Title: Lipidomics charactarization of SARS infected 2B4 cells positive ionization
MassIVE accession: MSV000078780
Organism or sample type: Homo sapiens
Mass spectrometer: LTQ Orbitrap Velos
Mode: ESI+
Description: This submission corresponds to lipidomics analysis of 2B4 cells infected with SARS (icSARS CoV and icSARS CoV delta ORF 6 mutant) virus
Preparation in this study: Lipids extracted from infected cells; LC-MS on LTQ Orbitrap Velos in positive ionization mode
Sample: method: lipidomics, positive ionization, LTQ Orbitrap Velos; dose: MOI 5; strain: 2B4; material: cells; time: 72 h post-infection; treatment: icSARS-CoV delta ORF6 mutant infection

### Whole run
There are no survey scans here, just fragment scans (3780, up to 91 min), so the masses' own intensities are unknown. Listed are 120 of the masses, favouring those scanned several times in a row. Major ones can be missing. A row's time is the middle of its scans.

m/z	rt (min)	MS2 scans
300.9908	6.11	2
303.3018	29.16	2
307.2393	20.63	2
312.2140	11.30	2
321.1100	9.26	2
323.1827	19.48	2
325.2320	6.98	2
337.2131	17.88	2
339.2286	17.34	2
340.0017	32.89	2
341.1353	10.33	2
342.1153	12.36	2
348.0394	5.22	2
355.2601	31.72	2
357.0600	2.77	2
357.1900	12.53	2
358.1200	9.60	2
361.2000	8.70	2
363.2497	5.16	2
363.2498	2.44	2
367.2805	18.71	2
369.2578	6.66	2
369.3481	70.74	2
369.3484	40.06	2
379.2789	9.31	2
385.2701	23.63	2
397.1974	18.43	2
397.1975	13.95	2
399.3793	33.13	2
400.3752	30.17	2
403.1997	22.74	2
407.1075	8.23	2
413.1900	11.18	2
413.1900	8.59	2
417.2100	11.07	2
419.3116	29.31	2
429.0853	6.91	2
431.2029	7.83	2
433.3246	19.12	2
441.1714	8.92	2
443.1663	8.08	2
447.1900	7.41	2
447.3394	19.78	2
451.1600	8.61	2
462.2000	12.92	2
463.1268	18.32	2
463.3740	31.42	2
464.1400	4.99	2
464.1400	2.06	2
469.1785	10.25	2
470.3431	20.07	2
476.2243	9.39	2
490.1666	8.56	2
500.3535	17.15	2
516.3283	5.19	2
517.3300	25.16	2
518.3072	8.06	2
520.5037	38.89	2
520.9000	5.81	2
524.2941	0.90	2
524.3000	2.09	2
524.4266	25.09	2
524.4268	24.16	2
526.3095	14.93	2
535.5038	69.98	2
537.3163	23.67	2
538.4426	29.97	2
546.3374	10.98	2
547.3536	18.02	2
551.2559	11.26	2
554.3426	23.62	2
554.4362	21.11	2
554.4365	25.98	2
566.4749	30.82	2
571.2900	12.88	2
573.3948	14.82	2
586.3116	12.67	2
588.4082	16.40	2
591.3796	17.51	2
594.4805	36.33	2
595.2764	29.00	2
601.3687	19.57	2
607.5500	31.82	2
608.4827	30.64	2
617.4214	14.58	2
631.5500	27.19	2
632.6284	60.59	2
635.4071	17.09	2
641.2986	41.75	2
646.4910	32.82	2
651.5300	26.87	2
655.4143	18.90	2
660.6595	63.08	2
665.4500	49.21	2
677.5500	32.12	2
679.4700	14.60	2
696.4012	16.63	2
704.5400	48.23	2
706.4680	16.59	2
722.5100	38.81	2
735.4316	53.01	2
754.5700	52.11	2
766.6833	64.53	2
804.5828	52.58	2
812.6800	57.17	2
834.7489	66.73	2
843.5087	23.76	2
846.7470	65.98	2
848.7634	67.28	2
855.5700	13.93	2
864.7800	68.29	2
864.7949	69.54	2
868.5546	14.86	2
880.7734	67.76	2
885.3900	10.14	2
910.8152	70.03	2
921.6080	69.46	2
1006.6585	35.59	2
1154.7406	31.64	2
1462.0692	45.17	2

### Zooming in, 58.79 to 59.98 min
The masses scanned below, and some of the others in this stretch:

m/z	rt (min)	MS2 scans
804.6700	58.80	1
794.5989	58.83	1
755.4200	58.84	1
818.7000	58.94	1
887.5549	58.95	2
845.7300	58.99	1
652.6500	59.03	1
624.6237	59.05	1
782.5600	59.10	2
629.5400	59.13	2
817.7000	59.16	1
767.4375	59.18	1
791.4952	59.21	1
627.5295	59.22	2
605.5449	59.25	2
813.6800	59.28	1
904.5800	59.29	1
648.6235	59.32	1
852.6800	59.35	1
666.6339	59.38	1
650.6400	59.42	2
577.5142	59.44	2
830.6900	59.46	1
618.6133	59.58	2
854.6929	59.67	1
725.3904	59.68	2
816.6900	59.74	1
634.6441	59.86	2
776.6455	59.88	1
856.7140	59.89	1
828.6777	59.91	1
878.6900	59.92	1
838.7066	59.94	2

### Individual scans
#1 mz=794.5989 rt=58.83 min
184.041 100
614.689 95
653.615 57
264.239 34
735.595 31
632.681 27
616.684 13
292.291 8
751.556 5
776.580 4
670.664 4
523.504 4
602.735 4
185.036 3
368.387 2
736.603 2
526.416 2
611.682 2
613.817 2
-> Ion formula probably C46H85NO7P+.

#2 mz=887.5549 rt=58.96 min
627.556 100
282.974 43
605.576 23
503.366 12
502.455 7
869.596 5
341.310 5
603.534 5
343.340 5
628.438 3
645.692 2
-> Ion C45H85NaO13P+, likely [M+Na]+ of C45H85O13P; structure open. A better scan would help confirm this.

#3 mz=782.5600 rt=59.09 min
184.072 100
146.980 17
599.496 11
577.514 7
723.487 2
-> Ion formula probably C42H82NNaO8P+.

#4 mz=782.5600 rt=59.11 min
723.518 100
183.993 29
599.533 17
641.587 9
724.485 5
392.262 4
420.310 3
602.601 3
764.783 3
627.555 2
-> Ion formula probably C42H82NNaO8P+. A better scan would help confirm this.

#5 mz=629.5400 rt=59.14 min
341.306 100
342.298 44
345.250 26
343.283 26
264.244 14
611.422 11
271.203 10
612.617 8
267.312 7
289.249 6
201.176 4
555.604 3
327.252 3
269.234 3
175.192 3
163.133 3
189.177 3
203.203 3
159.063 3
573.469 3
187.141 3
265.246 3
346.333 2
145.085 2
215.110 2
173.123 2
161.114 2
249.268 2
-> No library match. Ranked ion formulas (unconfirmed): C36H73N2O6+ 0.39.

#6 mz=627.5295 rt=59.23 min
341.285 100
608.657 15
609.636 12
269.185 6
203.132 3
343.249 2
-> Ion formula probably C41H71O4+. A better scan would help confirm this.

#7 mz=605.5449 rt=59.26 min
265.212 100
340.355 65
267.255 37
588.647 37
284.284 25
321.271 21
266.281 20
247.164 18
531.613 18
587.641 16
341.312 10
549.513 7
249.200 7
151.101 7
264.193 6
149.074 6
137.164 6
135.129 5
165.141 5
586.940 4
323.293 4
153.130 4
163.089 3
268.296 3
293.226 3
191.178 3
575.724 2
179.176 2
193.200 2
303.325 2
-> Ion formula C39H73O4+; adduct and structure open. A better scan would help confirm this.

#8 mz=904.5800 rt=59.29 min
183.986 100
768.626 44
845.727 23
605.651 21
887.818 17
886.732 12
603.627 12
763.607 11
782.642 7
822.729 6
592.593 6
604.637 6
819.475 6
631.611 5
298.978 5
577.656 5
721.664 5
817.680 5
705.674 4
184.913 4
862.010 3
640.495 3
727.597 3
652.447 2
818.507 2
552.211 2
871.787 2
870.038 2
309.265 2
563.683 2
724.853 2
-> Ion formula probably C47H87NO13P+. A better scan would help confirm this.

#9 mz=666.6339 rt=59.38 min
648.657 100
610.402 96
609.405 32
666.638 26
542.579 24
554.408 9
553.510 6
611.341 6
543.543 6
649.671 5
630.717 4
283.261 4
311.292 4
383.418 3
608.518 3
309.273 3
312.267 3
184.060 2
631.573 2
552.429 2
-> Ion formula probably C42H84NO4+. Much of the strong signal is not assigned to this ion.

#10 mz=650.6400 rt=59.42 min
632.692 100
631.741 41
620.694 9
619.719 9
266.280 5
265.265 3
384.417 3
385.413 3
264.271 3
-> Ion formula C42H84NO3+; adduct and structure open. A better scan would help confirm this. Much of the strong signal is not assigned to this ion.

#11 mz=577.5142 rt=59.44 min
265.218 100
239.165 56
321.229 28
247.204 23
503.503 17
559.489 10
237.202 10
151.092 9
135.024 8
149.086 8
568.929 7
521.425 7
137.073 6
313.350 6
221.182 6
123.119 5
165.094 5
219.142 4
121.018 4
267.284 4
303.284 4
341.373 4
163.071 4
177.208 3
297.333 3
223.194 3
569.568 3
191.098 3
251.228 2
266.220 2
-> Ion formula probably C37H69O4+. A better scan would help confirm this.

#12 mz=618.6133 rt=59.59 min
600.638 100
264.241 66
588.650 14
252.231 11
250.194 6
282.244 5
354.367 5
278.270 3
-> Ion formula C41H80NO2+; adduct and structure open. A better scan would help confirm this. Much of the strong signal is not assigned to this ion.

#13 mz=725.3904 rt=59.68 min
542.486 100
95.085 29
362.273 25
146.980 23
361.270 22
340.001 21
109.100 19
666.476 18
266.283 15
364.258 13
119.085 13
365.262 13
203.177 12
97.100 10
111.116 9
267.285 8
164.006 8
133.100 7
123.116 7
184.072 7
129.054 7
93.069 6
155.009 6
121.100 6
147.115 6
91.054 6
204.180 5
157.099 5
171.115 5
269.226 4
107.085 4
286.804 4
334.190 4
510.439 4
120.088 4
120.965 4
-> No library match. No formula scored well. Fragments with one fitting formula: 119.085 C9H11+, 111.116 C8H15+, 109.100 C8H13+, 97.100 C7H13+, 95.085 C7H11+.

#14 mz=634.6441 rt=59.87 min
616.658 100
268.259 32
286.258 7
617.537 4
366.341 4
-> Ion formula C42H84NO2+; adduct and structure open. A better scan would help confirm this. Much of the strong signal is not assigned to this ion.

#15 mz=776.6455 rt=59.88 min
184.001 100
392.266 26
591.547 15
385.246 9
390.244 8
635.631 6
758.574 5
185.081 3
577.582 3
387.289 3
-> Ion formula probably C44H91NO7P+. A better scan would help confirm this.

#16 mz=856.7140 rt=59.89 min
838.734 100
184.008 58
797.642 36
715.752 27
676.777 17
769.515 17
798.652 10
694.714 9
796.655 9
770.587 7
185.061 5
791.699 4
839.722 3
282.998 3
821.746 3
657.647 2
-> Ion formula probably C50H98NO9+. A better scan would help confirm this.

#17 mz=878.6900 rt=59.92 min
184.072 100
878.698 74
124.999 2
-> Ion C52H97NO7P+, likely [M+H]+ of C52H96NO7P; structure open.

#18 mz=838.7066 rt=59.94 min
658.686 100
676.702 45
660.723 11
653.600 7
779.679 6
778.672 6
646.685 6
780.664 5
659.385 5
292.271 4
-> Ion formula C50H96NO8+; adduct and structure open. A better scan would help confirm this.

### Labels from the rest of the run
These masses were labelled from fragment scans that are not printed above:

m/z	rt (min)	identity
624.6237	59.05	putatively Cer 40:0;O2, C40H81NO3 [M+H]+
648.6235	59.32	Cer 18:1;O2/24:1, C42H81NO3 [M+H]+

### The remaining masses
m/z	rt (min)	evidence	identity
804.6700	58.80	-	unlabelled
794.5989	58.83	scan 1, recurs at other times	tentatively C46H85NO7P+ (perhaps background, or a peak's tail)
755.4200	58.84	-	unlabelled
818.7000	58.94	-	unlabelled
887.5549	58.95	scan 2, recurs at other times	probably C45H85O13P [M+Na]+ (perhaps background, or a peak's tail)
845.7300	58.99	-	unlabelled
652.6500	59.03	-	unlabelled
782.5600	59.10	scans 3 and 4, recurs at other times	tentatively C42H82NNaO8P+ (perhaps background, or a peak's tail)
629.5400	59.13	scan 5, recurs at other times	unlabelled (perhaps background, or a peak's tail)
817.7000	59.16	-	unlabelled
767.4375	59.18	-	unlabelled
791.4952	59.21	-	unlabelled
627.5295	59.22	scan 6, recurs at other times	tentatively C41H71O4+ (perhaps background, or a peak's tail)
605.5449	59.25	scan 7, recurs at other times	probably C39H73O4+ (perhaps background, or a peak's tail)
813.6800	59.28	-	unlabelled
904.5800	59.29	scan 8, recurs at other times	tentatively C47H87NO13P+ (perhaps background, or a peak's tail)
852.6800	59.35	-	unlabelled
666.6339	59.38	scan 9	tentatively C42H84NO4+ (the spectrum may be mixed)
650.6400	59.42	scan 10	probably C42H84NO3+ (the spectrum may be mixed)
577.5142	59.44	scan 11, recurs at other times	tentatively C37H69O4+ (perhaps background, or a peak's tail)
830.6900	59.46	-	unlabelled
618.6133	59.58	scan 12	probably C41H80NO2+ (the spectrum may be mixed)
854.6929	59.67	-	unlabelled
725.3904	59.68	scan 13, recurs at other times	unlabelled (perhaps background, or a peak's tail)
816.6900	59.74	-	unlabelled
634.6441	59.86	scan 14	probably C42H84NO2+ (the spectrum may be mixed)
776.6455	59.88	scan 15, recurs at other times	tentatively C44H91NO7P+ (perhaps background, or a peak's tail)
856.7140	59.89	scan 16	tentatively C50H98NO9+
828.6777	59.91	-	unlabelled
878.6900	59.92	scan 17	probably C52H96NO7P [M+H]+
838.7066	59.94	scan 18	probably C50H96NO8+